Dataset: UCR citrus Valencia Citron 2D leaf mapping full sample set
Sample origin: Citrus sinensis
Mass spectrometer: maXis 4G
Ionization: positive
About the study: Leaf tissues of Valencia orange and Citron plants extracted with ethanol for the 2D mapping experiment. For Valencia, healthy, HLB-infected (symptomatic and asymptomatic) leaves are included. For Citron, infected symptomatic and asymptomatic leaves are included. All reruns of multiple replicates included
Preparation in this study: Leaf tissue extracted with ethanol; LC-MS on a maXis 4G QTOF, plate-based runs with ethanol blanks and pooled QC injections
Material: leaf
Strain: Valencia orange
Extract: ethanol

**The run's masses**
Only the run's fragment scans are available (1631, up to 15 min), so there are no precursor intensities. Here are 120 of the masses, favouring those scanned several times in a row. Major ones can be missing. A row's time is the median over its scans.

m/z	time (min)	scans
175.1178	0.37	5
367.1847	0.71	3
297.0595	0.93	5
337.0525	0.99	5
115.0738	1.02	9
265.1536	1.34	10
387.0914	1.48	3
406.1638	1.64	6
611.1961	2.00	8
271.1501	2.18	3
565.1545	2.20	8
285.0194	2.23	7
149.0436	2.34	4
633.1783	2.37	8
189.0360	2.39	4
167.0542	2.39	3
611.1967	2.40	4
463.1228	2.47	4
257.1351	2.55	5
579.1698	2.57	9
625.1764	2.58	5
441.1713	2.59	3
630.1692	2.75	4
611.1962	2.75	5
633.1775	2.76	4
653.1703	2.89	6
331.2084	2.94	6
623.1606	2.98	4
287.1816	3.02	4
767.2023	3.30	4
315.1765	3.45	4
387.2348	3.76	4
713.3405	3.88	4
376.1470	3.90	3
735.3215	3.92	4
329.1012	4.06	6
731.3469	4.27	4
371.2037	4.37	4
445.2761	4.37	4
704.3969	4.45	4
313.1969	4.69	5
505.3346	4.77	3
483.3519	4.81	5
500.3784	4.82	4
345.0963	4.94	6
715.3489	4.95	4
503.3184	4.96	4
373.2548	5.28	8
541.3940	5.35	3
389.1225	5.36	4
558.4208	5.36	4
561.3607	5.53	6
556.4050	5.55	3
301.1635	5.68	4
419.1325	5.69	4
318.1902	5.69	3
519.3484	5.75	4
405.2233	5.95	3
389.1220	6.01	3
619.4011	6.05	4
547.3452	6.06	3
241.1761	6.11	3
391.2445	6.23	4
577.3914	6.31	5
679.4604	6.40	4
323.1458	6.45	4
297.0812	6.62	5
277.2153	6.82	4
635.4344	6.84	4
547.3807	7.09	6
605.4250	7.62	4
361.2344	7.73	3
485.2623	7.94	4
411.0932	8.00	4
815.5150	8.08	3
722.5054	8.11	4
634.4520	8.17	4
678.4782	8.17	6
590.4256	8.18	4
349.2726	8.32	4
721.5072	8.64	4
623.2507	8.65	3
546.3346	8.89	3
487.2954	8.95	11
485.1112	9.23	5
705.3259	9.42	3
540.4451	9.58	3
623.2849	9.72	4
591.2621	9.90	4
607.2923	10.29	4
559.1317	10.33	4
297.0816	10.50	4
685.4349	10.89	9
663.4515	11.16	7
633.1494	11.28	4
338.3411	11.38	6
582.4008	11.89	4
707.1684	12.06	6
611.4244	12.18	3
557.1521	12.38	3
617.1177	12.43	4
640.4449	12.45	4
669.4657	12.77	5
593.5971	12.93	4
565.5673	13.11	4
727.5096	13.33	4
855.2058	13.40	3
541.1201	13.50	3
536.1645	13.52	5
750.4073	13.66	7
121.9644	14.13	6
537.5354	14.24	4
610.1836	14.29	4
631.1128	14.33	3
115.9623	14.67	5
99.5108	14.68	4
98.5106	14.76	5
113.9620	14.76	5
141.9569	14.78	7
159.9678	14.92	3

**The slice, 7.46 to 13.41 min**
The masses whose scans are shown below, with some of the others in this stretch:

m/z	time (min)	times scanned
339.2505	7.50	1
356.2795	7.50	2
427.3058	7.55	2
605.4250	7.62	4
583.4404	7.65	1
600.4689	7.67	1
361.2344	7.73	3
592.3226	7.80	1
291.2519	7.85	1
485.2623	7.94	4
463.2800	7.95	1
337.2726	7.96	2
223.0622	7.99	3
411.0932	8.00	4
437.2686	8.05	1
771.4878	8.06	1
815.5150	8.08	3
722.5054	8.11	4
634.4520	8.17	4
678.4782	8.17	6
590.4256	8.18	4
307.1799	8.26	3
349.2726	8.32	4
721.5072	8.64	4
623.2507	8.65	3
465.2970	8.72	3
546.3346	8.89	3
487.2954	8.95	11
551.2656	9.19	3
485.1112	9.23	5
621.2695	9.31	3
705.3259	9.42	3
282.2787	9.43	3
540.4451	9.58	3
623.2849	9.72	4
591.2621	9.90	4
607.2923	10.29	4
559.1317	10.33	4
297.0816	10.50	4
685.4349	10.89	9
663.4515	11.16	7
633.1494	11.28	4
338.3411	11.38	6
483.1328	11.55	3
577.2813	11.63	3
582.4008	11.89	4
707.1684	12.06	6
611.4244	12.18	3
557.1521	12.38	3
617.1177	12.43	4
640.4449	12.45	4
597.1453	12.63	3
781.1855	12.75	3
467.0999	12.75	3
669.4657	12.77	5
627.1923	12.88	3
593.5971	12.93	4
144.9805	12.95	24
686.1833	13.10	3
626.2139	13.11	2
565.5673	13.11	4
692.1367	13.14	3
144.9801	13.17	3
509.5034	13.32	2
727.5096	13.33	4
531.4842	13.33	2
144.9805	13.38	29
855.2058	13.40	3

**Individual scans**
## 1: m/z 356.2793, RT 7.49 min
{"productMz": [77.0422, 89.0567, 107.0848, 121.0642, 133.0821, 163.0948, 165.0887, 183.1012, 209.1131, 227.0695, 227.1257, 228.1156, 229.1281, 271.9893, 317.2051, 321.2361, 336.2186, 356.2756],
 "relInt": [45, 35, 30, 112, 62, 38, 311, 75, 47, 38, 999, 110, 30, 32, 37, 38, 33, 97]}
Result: Best ion formula, uncertain: C20H38NO4+. This scan alone may not settle the call. (p = 0.88).
Peaks:
m/z 356.2756 C20H38NO4+ (precursor)
m/z 227.1257 C12H19O4+
m/z 183.1012 C10H15O3+
m/z 121.0642 C8H9O+

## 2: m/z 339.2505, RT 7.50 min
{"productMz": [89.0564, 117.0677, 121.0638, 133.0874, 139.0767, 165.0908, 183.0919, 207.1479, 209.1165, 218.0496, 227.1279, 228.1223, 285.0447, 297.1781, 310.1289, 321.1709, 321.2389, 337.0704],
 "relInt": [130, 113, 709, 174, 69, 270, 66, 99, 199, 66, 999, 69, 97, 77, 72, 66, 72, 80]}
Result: Best ion formula, uncertain: C20H35O4+. Another ion of the same compound would help confirm this. (p = 0.67).
Peaks:
m/z 321.2389 C20H33O3+ (H2O lost)
m/z 227.1279 C12H19O4+
m/z 209.1165 C12H17O3+
m/z 165.0908 C10H13O2+
m/z 121.0638 C8H9O+

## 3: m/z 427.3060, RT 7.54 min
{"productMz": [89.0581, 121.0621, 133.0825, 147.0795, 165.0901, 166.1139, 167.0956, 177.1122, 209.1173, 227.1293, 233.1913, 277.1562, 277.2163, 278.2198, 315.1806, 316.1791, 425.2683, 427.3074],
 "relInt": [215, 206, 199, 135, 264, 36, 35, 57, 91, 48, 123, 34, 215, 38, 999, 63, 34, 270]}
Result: Likely CC(C)(C)CC(C)(C)c1ccc(OCCOCCOCCOCCOCCO)cc1 (C24H42O6, [M+H]+). (p = 0.71).
Chance of each structure for C24H42O6 [M+H]+:
CC(C)(C)CC(C)(C)c1ccc(OCCOCCOCCOCCOCCO)cc1 71%
not listed 29%
Peaks:
m/z 427.3074 C24H43O6+ (precursor)
m/z 315.1806 C16H27O6+ (*c1ccc(OCCOCCOCCOCCOCCO)cc1)
m/z 277.2163 C18H29O2+ (*CCOCCOc1ccc(C(C)(C)CC(C)(C)C)cc1)
m/z 233.1913 C16H25O+ (*CCOc1ccc(C(C)(C)CC(C)(C)C)cc1)
m/z 209.1173 C12H17O3+
m/z 165.0901 C10H13O2+
m/z 147.0795 C10H11O+

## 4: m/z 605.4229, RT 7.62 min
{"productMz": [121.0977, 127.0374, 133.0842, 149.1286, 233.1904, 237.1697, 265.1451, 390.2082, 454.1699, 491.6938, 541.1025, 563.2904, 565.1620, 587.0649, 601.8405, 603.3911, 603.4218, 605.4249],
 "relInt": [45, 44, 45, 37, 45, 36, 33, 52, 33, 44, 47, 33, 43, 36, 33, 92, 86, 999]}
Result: Best ion formula, uncertain: C30H62NaO10+. This scan alone may not settle the call.

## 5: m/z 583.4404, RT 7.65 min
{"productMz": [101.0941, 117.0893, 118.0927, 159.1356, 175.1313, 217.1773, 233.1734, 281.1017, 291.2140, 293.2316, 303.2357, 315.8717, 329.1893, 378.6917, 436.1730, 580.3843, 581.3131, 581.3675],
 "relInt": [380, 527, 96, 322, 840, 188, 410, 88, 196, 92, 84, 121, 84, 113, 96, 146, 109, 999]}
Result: Best ion formula, uncertain: C30H63O10+.

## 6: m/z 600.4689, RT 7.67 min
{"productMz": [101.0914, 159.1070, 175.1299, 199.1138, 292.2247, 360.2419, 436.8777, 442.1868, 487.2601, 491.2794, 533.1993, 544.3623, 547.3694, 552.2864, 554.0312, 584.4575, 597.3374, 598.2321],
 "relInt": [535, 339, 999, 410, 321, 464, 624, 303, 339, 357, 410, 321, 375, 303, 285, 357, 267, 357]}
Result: Best ion formula, uncertain: C30H66NO10+. This scan alone may not settle the call. Much of the strong signal is not assigned to this ion.

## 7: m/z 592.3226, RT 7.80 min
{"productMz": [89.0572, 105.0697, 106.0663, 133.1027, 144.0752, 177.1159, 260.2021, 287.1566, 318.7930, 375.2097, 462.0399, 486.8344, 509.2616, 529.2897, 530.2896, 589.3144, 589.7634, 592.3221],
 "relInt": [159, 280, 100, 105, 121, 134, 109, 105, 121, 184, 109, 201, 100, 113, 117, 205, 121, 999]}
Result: By mass alone: 144.0752 C5H10N3O2+, 105.0697 C8H9+. No confident formula. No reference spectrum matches.

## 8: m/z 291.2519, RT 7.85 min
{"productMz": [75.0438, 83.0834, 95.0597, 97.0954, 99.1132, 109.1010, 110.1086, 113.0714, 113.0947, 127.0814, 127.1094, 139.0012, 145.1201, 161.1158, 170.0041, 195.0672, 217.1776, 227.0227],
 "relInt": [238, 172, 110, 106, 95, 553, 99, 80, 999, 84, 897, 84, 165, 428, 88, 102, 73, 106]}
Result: [M+H]+ of C16H34O4; best candidate, uncertain: Luperox 101, CC(C)(C)OOC(C)(C)CCC(C)(C)OOC(C)(C)C. This scan alone may not settle the call. (p = 0.55).
Chance of each structure for C16H34O4 [M+H]+:
Luperox 101, CC(C)(C)OOC(C)(C)CCC(C)(C)OOC(C)(C)C 55%
not listed 45%
Peaks:
m/z 217.1776 C12H25O3+ (C4H10O lost)
m/z 161.1158 C8H17O3+
m/z 113.0947 C7H13O+
m/z 109.1010 C8H13+
m/z 75.0438 C3H7O2+

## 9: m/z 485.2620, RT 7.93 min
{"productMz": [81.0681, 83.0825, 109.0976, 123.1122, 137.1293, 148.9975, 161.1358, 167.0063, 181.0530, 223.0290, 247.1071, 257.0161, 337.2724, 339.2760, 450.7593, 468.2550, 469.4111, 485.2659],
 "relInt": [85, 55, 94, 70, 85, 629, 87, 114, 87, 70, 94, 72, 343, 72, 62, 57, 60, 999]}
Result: Tentatively CCCCCC=CCC=CCCCCCCCC(=O)OCC(O)COP(=O)(O)OCC or a related isomer (C23H43O7P, [M+Na]+). (p = 0.68). Class: Glycerophospholipids.
Peaks:
m/z 485.2659 C23H43NaO7P+ (precursor)
m/z 167.0063 C2H9NaO5P+
m/z 148.9975 C2H7NaO4P+

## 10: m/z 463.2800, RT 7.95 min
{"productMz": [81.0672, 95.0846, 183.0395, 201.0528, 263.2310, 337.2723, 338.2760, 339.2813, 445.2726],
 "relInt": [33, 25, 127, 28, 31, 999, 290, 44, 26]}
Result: Appears at about the same time as scan 9, and together they fit one molecule, C23H43O7P, as [M+Na]+ there and [M+H]+ here. Tentatively CCCCCC=CCC=CCCCCCCCC(=O)OCC(O)COP(=O)(O)OCC or a related isomer (C23H43O7P, [M+H]+). This scan alone may not settle the call. (p = 0.65).
Peaks:
m/z 337.2723 C21H37O3+

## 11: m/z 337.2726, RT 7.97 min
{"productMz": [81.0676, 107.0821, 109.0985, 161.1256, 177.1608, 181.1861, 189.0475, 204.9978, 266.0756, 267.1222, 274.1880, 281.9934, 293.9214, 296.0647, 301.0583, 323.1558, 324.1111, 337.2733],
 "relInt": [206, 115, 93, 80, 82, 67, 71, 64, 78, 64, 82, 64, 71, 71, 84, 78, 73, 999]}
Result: Ion formula C21H37O3+; adduct and structure open. This scan alone may not settle the call.

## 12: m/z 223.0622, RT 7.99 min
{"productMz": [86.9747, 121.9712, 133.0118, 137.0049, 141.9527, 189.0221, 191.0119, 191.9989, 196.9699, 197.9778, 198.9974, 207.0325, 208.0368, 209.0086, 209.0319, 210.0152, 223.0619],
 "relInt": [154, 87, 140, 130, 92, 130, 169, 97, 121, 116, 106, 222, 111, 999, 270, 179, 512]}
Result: Reads as siloxane background ion. This scan alone may not settle the call. (p = 0.93)

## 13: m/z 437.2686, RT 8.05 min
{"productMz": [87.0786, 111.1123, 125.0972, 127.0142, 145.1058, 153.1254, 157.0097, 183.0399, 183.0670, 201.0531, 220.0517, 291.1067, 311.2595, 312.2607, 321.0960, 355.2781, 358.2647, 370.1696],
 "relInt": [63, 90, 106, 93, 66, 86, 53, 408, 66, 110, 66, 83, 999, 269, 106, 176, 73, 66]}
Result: Likely formula C21H41O7P ([M+H]+, ion C21H42O7P+). (p = 0.88). Class: Glycerophospholipids. This scan alone may not settle the call.
Chance of each structure for C21H41O7P [M+H]+:
CCCCCCC=CCCCCCCCC(=O)OCC(O)COP(=O)(O)OCC (in silico) 15%
not listed 85%
Peaks:
m/z 311.2595 C19H35O3+
m/z 183.0399 C5H12O5P+
m/z 127.0142 C2H8O4P+

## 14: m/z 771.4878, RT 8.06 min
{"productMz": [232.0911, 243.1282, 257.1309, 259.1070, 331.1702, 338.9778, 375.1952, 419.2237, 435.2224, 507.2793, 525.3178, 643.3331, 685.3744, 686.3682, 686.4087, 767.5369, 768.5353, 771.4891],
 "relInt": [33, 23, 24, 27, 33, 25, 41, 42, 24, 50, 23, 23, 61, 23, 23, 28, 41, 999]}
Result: Best ion formula, uncertain: C39H72NaO13+. Another ion of the same compound would help confirm this. (p = 0.68).
Peaks:
m/z 771.4891 C39H72NaO13+ (precursor)
m/z 685.3744 C33H58NaO13+ (C6H14 lost)
m/z 643.3331 C30H52NaO13+

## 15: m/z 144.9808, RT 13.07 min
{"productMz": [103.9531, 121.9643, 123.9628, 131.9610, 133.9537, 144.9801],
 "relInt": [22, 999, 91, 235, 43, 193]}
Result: Reads as inorganic or metal-containing ion. (p = 0.80)

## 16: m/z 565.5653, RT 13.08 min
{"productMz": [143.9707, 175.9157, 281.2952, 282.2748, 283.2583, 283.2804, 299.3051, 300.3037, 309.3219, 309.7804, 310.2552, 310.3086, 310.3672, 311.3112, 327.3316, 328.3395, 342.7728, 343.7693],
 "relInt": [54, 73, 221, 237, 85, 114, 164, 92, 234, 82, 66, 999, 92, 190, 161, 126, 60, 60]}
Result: [M+H]+ of C36H72N2O2; probably N-[2-(hexadecanoylamino)ethyl]octadecanamide, CCCCCCCCCCCCCCCCCC(=O)NCCNC(=O)CCCCCCCCCCCCCCC or a near isomer. (p = 0.74). Class: Fatty Acyls. This scan alone may not settle the call.
Peaks:
m/z 310.3086 C20H40NO+
m/z 299.3051 C18H39N2O+
m/z 281.2952 C18H37N2+

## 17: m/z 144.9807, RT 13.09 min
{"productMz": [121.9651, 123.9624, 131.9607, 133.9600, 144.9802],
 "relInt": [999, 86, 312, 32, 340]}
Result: Reads as inorganic or metal-containing ion. This scan alone may not settle the call. (p = 0.77)

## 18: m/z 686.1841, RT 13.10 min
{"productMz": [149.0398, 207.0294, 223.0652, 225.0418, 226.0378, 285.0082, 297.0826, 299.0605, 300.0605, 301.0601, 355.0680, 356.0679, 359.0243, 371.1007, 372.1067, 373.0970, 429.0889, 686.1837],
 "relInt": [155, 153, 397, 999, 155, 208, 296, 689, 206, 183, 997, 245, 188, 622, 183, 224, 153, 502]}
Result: Reads as siloxane background ion. This scan alone may not settle the call. (p = 0.93)

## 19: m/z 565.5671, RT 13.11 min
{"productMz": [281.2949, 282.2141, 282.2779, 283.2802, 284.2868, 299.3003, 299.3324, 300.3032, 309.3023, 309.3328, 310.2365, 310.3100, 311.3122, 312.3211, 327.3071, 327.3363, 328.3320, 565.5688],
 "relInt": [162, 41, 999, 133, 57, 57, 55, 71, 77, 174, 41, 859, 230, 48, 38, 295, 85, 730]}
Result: [M+H]+ of C36H72N2O2; probably N-[2-(hexadecanoylamino)ethyl]octadecanamide, CCCCCCCCCCCCCCCCCC(=O)NCCNC(=O)CCCCCCCCCCCCCCC or a near isomer. (p = 0.70).
Peaks:
m/z 565.5688 C36H73N2O2+ (precursor)
m/z 327.3363 C20H43N2O+
m/z 310.3100 C20H40NO+
m/z 299.3324 C20H43O+
m/z 282.2779 C18H36NO+
m/z 281.2949 C18H37N2+

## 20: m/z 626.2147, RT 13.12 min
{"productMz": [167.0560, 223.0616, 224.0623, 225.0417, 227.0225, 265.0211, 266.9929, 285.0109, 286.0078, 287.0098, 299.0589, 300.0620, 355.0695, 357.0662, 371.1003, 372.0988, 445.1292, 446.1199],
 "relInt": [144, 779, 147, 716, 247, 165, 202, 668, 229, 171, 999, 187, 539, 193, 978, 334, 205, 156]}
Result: Reads as siloxane background ion. (p = 0.95)

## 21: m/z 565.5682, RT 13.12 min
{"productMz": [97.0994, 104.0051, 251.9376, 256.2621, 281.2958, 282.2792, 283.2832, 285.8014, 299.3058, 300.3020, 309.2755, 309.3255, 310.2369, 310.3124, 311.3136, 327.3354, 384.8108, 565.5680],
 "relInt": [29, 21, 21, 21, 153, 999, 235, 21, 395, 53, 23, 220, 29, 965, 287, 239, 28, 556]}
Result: [M+H]+ of C36H72N2O2; probably N-[2-(hexadecanoylamino)ethyl]octadecanamide, CCCCCCCCCCCCCCCCCC(=O)NCCNC(=O)CCCCCCCCCCCCCCC or a near isomer. (p = 0.73). Class: Fatty Acyls.
Peaks:
m/z 565.5680 C36H73N2O2+ (precursor)
m/z 327.3354 C20H43N2O+
m/z 309.3255 C20H41N2+
m/z 299.3058 C18H39N2O+
m/z 282.2792 C18H36NO+
m/z 281.2958 C18H37N2+

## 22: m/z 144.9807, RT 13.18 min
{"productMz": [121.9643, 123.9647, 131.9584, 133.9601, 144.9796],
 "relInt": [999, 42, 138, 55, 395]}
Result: Reads as inorganic or metal-containing ion. This scan alone may not settle the call. (p = 0.74)

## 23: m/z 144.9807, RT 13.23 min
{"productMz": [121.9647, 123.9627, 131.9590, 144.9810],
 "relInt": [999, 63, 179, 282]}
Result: Reads as inorganic or metal-containing ion. This scan alone may not settle the call. (p = 0.76)

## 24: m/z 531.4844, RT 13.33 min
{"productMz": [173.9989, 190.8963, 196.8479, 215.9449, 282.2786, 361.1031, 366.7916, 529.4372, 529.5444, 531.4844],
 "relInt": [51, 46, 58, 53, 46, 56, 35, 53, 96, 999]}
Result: Ion formula C32H64N2NaO2+; adduct and structure open. Another ion of the same compound would help confirm this.

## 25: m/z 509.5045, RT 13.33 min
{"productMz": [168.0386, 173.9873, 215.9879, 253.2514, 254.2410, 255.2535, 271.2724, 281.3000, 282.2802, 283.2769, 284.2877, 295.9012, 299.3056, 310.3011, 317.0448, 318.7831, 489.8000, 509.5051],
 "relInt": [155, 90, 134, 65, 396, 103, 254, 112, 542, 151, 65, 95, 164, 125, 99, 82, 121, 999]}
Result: Ion formula C32H65N2O2+; adduct and structure open. This scan alone may not settle the call.

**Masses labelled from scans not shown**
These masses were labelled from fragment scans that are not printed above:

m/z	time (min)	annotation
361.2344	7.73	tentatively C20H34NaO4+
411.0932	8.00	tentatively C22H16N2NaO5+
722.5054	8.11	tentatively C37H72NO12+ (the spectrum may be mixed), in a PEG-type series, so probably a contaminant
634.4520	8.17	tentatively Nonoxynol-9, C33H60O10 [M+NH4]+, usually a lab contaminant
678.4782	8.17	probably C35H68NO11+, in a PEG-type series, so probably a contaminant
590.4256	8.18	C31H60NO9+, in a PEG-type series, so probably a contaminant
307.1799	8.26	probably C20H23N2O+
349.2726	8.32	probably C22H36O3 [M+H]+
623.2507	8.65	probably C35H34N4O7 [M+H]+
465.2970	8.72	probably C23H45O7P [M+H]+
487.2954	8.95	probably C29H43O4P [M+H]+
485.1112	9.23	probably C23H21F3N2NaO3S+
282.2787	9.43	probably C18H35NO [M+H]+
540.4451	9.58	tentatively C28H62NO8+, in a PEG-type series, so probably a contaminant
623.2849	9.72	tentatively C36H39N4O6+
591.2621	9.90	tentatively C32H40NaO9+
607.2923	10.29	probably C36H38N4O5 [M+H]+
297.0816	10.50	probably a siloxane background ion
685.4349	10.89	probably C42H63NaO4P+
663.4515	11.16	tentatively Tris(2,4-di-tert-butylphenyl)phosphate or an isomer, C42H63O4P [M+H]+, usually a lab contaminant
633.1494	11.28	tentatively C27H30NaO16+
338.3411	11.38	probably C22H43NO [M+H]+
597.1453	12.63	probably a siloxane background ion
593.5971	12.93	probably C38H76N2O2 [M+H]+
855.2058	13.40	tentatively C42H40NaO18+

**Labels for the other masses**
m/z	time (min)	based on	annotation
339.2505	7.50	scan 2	tentatively C20H35O4+
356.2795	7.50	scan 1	tentatively C20H38NO4+
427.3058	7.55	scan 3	likely CC(C)(C)CC(C)(C)c1ccc(OCCOCCOCCOCCOCCO)cc1, C24H42O6 [M+H]+, usually a lab contaminant
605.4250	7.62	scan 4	tentatively C30H62NaO10+
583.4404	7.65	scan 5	tentatively C30H63O10+
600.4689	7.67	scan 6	tentatively C30H66NO10+ (the spectrum may be mixed)
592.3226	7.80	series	probably a PEG-type polymer or detergent, one of a series 44.026 Da apart in neutral mass
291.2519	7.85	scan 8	tentatively Luperox 101, C16H34O4 [M+H]+, usually a lab contaminant
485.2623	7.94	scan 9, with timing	probably [M+Na]+ of the molecule that gives 463.2800 (tentatively CCCCCC=CCC=CCCCCCCCC(=O)OCC(O)COP(=O)(O)OCC or an isomer)
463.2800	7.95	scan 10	tentatively CCCCCC=CCC=CCCCCCCCC(=O)OCC(O)COP(=O)(O)OCC or an isomer, C23H43O7P [M+H]+
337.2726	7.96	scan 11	probably C21H37O3+
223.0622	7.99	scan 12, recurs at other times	probably a siloxane background ion (perhaps background, or a peak's tail)
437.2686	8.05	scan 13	probably C21H41O7P [M+H]+
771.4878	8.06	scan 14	tentatively C39H72NaO13+
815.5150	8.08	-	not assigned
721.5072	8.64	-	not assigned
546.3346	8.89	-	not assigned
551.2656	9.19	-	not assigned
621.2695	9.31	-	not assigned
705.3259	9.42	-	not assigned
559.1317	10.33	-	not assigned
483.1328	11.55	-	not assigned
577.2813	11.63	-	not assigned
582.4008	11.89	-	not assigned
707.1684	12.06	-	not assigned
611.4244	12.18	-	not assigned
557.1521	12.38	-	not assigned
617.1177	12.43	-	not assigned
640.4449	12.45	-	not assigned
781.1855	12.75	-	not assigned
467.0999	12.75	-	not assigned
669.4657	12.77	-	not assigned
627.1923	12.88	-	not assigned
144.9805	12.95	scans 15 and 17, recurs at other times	probably an inorganic or metal-containing ion (perhaps background, or a peak's tail)
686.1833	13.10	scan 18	probably a siloxane background ion
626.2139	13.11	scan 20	probably a siloxane background ion
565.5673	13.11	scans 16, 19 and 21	likely N-[2-(hexadecanoylamino)ethyl]octadecanamide or an isomer, C36H72N2O2 [M+H]+, usually a lab contaminant
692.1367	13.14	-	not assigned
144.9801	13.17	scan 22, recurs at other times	probably an inorganic or metal-containing ion (perhaps background, or a peak's tail)
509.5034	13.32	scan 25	probably C32H65N2O2+
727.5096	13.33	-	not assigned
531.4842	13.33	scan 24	probably C32H64N2NaO2+
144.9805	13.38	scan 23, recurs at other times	probably an inorganic or metal-containing ion (perhaps background, or a peak's tail)

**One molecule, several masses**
- At 7.95 min, 2 masses probably come from one molecule, tentatively CCCCCC=CCC=CCCCCCCCC(=O)OCC(O)COP(=O)(O)OCC or an isomer (C23H43O7P): 463.2800 [M+H]+ and 485.2623 [M+Na]+.